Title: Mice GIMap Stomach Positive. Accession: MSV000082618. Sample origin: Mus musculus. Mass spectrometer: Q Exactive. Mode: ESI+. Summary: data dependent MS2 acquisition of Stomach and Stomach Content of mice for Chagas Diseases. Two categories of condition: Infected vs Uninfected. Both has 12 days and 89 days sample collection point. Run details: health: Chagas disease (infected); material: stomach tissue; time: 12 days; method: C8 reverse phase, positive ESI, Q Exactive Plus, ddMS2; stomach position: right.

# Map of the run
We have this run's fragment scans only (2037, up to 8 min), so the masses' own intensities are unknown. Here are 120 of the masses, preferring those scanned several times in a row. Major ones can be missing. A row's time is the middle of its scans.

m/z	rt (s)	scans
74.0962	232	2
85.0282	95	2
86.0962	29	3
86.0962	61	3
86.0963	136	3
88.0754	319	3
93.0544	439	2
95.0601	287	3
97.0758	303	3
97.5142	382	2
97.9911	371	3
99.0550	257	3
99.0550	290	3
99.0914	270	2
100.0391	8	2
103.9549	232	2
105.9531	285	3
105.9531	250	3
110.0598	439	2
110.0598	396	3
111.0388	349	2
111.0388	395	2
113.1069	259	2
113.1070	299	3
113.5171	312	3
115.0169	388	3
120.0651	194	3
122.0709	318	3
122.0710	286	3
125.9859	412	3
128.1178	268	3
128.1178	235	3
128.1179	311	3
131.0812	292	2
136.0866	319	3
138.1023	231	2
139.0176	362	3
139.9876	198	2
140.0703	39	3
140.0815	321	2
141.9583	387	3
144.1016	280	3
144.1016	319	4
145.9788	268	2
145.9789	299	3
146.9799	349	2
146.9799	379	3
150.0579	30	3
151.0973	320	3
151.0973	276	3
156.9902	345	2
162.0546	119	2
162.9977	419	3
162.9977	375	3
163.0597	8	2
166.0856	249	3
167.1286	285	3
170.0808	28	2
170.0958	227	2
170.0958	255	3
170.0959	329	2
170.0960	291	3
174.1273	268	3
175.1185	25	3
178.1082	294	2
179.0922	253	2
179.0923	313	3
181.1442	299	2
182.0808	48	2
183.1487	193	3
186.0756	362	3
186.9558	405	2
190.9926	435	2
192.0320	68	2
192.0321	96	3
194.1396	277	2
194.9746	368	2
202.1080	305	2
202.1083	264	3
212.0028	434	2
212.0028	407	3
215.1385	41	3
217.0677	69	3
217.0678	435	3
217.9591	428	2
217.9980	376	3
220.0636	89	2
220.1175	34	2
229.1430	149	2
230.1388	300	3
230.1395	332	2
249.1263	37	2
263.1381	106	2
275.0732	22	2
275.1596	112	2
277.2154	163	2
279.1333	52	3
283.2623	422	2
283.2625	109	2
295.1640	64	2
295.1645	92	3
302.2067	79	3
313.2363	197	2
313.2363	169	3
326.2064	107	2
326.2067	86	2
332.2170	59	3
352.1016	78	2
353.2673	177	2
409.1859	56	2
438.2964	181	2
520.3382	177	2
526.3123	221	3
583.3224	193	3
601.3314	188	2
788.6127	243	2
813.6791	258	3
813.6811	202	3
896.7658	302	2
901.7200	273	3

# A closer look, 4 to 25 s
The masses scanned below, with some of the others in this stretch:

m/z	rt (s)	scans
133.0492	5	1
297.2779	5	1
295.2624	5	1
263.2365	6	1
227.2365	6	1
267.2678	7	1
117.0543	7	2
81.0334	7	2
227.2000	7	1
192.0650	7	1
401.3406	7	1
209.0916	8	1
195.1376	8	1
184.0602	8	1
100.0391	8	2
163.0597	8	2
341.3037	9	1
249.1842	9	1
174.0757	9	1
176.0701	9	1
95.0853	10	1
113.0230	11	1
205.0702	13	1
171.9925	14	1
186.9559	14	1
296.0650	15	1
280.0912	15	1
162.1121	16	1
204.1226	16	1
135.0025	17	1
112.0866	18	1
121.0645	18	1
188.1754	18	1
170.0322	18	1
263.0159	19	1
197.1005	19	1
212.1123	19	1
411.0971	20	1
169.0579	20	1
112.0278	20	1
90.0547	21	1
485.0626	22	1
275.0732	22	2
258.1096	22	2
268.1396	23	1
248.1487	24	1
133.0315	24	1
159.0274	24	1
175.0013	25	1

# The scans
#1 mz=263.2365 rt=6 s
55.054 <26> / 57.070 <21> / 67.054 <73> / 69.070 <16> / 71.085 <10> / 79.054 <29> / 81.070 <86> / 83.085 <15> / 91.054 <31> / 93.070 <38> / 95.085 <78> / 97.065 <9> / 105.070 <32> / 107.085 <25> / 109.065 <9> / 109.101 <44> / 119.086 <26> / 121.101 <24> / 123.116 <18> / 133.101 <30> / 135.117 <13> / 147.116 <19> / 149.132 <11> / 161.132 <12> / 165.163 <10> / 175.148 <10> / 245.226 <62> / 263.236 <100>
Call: Ion formula C18H31O+; adduct and structure open. Estimated probability 1.00. Class: Fatty Acyls.
Peak assignments: 263.236: C18H31O+ (precursor); 245.226: C18H29+; 175.148: C13H19+; 165.163: C12H21+; 161.132: C12H17+; 149.132: C11H17+; 147.116: C11H15+; 135.117: C10H15+; 133.101: C10H13+; 123.116: C9H15+; 121.101: C9H13+; 119.086: C9H11+; 109.101: C8H13+; 109.065: C7H9O+; 107.085: C8H11+; 105.070: C8H9+; 97.065: C6H9O+; 95.085: C7H11+; 93.070: C7H9+; 91.054: C7H7+; 83.085: C6H11+; 81.070: C6H9+; 79.054: C6H7+; 71.085: C5H11+; 69.070: C5H9+; 67.054: C5H7+; 57.070: C4H9+; 55.054: C4H7+

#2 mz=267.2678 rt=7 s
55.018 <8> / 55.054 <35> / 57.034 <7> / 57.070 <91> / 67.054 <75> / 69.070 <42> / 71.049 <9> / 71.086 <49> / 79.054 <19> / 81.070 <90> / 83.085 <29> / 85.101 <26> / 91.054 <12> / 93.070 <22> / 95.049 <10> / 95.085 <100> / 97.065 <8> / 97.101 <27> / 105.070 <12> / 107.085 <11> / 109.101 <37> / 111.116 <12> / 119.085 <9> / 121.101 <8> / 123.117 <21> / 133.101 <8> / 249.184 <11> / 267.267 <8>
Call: Ion formula C18H35O+; adduct and structure open. Estimated probability 1.00.
Peak assignments: 267.267: C18H35O+ (precursor); 123.117: C9H15+; 121.101: C9H13+; 111.116: C8H15+; 109.101: C8H13+; 107.085: C8H11+; 97.101: C7H13+; 97.065: C6H9O+; 95.085: C7H11+; 93.070: C7H9+; 85.101: C6H13+; 83.085: C6H11+; 81.070: C6H9+; 79.054: C6H7+; 71.086: C5H11+; 71.049: C4H7O+; 69.070: C5H9+; 67.054: C5H7+; 57.070: C4H9+; 57.034: C3H5O+; 55.054: C4H7+; 55.018: C3H3O+

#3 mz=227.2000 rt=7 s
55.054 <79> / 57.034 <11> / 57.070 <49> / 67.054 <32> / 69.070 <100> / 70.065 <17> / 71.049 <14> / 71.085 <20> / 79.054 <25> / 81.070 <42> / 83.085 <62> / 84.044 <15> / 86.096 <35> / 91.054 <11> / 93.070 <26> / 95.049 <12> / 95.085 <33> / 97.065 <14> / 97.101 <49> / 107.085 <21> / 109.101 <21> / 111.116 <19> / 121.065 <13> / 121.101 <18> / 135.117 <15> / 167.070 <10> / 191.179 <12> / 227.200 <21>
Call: [M+H]+ of FA 14:1, C14H26O2; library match, given at the level the spectrum supports. Double-bond position and branching are not determined. Belongs to fatty acid.
Peak assignments: 227.200: C14H27O2+ (precursor); 191.179: C14H23+; 121.101: C9H13+; 111.116: C8H15+; 109.101: C8H13+; 107.085: C8H11+; 97.101: C7H13+; 97.065: C6H9O+; 95.085: C7H11+; 93.070: C7H9+; 83.085: C6H11+; 81.070: C6H9+; 79.054: C6H7+; 71.085: C5H11+; 71.049: C4H7O+; 69.070: C5H9+; 67.054: C5H7+; 57.070: C4H9+; 57.034: C3H5O+; 55.054: C4H7+

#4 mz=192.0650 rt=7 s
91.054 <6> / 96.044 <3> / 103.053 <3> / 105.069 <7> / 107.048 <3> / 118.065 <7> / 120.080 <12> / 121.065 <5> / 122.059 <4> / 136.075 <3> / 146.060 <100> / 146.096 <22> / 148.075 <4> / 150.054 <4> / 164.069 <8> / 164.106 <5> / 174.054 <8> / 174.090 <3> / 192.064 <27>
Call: C10H10NO3+; most likely C10H9NO3 as [M+H]+. No structure assigned. Estimated probability 0.83.
Possible structures for C10H9NO3 [M+H]+ (probability): (2-oxo-2,3-dihydro-1H-indol-3-yl)acetic acid, O=C(O)CC1C(O)=Nc2ccccc21: 0.47; 5-hydroxyindole-3-acetic acid, O=C(O)Cc1c[nH]c2ccc(O)cc12: 0.10; none of these: 0.43
Peak assignments: 192.064: C10H10NO3+ (precursor); 174.054: C10H8NO2+; 164.069: C9H10NO2+; 148.075: C9H10NO+; 146.060: C9H8NO+; 121.065: C8H9O+; 120.080: C8H10N+; 118.065: C8H8N+; 105.069: C8H9+; 91.054: C7H7+

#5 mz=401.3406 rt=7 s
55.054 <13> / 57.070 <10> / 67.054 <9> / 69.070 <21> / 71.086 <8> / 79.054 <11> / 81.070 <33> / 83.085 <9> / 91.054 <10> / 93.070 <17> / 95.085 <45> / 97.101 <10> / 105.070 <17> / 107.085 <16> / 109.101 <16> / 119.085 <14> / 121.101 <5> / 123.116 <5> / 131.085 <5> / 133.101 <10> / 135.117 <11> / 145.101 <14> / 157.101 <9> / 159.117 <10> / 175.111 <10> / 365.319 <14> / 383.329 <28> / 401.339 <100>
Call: Ion formula C27H45O2+; adduct and structure open. Estimated probability 1.00. Class: Steroids and steroid derivatives.
Peak assignments: 401.339: C27H45O2+ (precursor); 383.329: C27H43O+; 365.319: C27H41+; 175.111: C12H15O+; 159.117: C12H15+; 157.101: C12H13+; 145.101: C11H13+; 135.117: C10H15+; 133.101: C10H13+; 131.085: C10H11+; 123.116: C9H15+; 121.101: C9H13+; 119.085: C9H11+; 109.101: C8H13+; 107.085: C8H11+; 105.070: C8H9+; 97.101: C7H13+; 95.085: C7H11+; 93.070: C7H9+; 91.054: C7H7+; 83.085: C6H11+; 81.070: C6H9+; 79.054: C6H7+; 71.086: C5H11+; 69.070: C5H9+; 67.054: C5H7+; 57.070: C4H9+; 55.054: C4H7+

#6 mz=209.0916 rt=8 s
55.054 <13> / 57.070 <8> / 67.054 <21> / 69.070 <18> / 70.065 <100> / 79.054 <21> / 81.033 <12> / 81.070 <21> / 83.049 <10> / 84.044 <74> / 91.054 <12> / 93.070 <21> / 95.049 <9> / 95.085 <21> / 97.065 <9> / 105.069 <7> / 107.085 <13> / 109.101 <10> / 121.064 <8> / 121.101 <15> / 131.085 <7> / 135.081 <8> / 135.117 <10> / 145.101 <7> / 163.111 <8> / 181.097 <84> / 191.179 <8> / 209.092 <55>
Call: Tentative composition C10H13N2O3+. Estimated probability 0.71.
Possible structures (probability): Cyclo(Pro-Glu), O=C(O)CCC1NC(=O)C2CCCN2C1=O as [M+H-H2O]+: 0.39; 1,7-diazatricyclo[7.3.0.03,7]dodecane-2,6,8-trione, O=C1C2CCC(=O)N2C(=O)C2CCCN12 as [M+H]+: 0.07; PyroGlu-Pro, O=C1CCC(C(=O)N2CCCC2C(=O)O)N1 as [M+H-H2O]+: 0.04; none of these: 0.50
Peak assignments: 209.092: C10H13N2O3+ (precursor); 181.097: C9H13N2O2+; 135.081: C9H11O+; 121.101: C9H13+; 121.064: C8H9O+; 109.101: C8H13+; 107.085: C8H11+; 105.069: C8H9+; 97.065: C6H9O+; 95.085: C7H11+; 95.049: C6H7O+; 93.070: C7H9+; 91.054: C7H7+; 84.044: C4H6NO+; 83.049: C5H7O+; 81.070: C6H9+; 81.033: C5H5O+; 79.054: C6H7+; 70.065: C4H8N+; 69.070: C5H9+; 67.054: C5H7+; 57.070: C4H9+; 55.054: C4H7+

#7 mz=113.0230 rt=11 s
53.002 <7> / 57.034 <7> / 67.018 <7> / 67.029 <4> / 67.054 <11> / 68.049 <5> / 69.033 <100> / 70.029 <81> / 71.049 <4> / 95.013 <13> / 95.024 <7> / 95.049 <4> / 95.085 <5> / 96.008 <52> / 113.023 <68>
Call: [M+H]+ of C5H4O3; a weak lead is 3-Furoic acid, O=C(O)c1ccoc1 or something close to it.

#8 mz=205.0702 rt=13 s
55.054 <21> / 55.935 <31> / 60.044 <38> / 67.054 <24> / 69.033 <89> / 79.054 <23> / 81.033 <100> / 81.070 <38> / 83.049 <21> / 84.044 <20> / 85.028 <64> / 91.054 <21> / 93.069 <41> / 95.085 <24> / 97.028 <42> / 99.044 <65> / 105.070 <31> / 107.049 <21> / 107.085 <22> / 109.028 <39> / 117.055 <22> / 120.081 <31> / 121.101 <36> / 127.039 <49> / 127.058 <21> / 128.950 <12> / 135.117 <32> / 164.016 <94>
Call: Small ions: 127.039 C6H7O3+, 117.055 C5H9O3+, 99.044 C5H7O2+, 97.028 C5H5O2+, 85.028 C4H5O2+, 84.044 C4H6NO+, 83.049 C5H7O+, 81.033 C5H5O+, 69.033 C4H5O+, 67.054 C5H7+, 60.044 C2H6NO+, 55.054 C4H7+.

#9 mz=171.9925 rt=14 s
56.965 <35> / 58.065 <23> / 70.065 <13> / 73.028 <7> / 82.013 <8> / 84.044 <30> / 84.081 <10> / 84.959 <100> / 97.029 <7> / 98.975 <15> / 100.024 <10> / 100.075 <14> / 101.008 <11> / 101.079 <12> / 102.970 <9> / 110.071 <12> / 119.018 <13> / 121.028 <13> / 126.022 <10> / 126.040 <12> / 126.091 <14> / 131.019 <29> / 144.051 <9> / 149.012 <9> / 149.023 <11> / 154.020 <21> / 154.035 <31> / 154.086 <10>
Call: Small ions: 97.029 C5H5O2+.

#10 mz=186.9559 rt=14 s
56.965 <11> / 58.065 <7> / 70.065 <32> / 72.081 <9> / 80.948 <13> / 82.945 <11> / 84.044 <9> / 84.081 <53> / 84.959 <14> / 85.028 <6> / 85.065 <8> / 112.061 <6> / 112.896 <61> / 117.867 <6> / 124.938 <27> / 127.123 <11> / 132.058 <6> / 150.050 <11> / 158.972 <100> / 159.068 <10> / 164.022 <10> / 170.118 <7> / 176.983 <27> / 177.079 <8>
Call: Not annotated.

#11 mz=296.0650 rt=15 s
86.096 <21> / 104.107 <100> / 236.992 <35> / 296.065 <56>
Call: Likely Glycero-3-phosphocholine, C[N+](C)(C)CCOP(=O)([O-])OCC(O)CO (C8H20NO6P, [M+K]+). Estimated probability 0.87. Class: Glycerophospholipids.
Possible structures for C8H20NO6P [M+K]+ (probability): Glycero-3-phosphocholine, C[N+](C)(C)CCOP(=O)([O-])OCC(O)CO: 0.87; none of these: 0.13
Peak assignments: 296.065: C8H20KNO6P+ (precursor); 236.992: C5H11KO6P+; 104.107: C5H14NO+ choline; 86.096: C5H12N+

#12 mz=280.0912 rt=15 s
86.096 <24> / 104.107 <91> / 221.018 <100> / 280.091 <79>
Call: Comes out with scan 11, and the two masses fit one molecule, C8H20NO6P, as [M+K]+ there and [M+Na]+ here. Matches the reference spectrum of Glycero-3-phosphocholine. Formula C8H20NO6P, ion [M+Na]+, structure C[N+](C)(C)CCOP(=O)([O-])OCC(O)CO. Class: Glycerophospholipids.
Peak assignments: 280.091: C8H20NNaO6P+ (precursor); 221.018: C5H11NaO6P+; 104.107: C5H14NO+ choline; 86.096: C5H12N+

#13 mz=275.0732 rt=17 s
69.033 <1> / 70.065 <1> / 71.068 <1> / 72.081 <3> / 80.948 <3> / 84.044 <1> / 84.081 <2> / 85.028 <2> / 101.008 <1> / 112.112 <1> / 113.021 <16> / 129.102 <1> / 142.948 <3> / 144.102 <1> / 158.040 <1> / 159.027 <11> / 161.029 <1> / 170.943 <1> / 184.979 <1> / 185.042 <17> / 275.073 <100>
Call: Precursor loses C6H10O5 to 113.021. Small ions: 85.028 C4H5O2+, 84.081 C5H10N+, 84.044 C4H6NO+, 72.081 C4H10N+, 70.065 C4H8N+.

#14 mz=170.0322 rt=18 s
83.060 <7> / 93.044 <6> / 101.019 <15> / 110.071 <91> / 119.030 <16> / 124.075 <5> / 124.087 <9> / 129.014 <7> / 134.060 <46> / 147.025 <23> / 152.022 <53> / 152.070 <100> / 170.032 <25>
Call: Tentative composition C4H9KN3O2+. Another ion of the same compound would help confirm this. Much of the strong signal is not assigned to this ion.

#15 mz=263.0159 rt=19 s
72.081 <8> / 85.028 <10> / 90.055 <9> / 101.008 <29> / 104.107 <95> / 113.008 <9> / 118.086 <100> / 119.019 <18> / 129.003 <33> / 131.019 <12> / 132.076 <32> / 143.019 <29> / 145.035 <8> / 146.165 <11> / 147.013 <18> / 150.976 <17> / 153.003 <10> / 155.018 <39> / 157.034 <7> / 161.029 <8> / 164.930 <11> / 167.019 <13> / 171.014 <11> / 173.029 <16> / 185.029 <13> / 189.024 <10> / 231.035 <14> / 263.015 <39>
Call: Small ions: 85.028 C4H5O2+.

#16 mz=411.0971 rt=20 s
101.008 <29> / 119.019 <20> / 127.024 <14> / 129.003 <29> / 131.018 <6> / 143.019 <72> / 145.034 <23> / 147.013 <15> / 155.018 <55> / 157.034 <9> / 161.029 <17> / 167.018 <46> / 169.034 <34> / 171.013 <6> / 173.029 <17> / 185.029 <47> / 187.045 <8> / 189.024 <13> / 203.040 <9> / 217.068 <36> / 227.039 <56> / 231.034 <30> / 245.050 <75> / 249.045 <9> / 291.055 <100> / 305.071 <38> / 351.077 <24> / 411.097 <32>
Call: Precursor loses C2H4O2 to 351.077, C6H12O6 to 231.034. Ranked ion formulas (unconfirmed): C19H20N2NaO5S+ 0.14.

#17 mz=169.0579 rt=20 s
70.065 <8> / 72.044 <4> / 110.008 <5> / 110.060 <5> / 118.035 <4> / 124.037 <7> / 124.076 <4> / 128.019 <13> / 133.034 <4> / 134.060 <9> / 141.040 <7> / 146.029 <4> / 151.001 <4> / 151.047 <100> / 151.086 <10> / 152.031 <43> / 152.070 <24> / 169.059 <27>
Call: [M+Na]+ of C5H10N2O3; best candidate, uncertain: Glutamine, NC(=O)CCC(N)C(=O)O. Estimated probability 0.58. Class: Carboxylic acids and derivatives.
Possible structures for C5H10N2O3 [M+Na]+ (probability): Glutamine, NC(=O)CCC(N)C(=O)O: 0.58; 2-(2-acetylhydrazinyl)propanoic acid, CC(=O)NNC(C)C(=O)O: 0.03; none of these: 0.39
Peak assignments: 169.059: C5H10N2NaO3+ (precursor); 152.031: C5H7NNaO3+; 151.047: C5H8N2NaO2+; 124.037: C4H7NNaO2+; 72.044: C3H6NO+; 70.065: C4H8N+

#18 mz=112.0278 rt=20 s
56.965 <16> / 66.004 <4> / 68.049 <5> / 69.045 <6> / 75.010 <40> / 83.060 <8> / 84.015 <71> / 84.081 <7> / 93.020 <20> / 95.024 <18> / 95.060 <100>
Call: Small ions: 95.024 C4H3N2O+.

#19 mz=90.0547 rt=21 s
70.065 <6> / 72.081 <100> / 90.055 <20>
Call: Ion formula C3H8NO2+; adduct and structure open. Much of the strong signal is not assigned to this ion.

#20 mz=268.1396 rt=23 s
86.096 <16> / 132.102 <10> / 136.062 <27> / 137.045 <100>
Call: C11H18N5O3+; most likely C11H17N5O3 as [M+H]+. No structure assigned. Estimated probability 0.90.
Peak assignments: 137.045: C5H5N4O+; 136.062: C5H6N5+; 132.102: C6H14NO2+; 86.096: C5H12N+

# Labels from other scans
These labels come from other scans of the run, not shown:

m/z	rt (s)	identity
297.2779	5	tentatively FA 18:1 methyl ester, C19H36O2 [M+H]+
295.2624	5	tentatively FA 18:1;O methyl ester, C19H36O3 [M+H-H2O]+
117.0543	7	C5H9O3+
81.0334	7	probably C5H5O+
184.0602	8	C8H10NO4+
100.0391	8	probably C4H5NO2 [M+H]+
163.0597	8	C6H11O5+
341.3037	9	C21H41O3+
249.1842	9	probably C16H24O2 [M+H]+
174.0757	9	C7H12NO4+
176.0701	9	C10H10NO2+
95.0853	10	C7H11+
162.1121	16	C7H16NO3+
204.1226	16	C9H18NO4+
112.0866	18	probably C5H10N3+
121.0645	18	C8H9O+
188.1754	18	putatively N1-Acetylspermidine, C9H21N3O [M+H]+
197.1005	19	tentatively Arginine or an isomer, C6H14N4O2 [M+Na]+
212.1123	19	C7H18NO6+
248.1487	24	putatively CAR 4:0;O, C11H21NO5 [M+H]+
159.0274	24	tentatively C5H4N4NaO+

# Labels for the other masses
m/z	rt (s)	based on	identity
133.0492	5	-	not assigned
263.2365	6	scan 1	C18H31O+
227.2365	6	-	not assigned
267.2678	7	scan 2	C18H35O+
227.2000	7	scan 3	putatively FA 14:1, C14H26O2 [M+H]+
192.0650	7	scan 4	probably C10H9NO3 [M+H]+
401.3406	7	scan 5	C27H45O2+
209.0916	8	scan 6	tentatively C10H13N2O3+
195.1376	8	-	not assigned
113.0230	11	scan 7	tentatively 3-Furoic acid or an isomer, C5H4O3 [M+H]+
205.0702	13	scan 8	not assigned
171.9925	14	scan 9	not assigned
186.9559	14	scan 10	not assigned
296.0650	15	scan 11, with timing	probably [M+K]+ of the molecule that gives 280.0912 (putatively Glycero-3-phosphocholine)
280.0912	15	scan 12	putatively Glycero-3-phosphocholine, C8H20NO6P [M+Na]+
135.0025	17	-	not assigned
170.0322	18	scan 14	tentatively C4H9KN3O2+ (the spectrum may be mixed)
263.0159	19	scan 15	not assigned
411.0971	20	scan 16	not assigned
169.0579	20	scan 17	tentatively Glutamine, C5H10N2O3 [M+Na]+
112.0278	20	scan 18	not assigned
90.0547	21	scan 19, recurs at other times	probably C3H8NO2+ (the spectrum may be mixed) (perhaps background, or a peak's tail)
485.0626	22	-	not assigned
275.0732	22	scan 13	not assigned
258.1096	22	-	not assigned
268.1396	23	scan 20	probably C11H17N5O3 [M+H]+
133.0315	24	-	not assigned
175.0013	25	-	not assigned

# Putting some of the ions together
- At 15 s, 2 masses probably come from one molecule, putatively Glycero-3-phosphocholine (C8H20NO6P): 280.0912 [M+Na]+ and 296.0650 [M+K]+.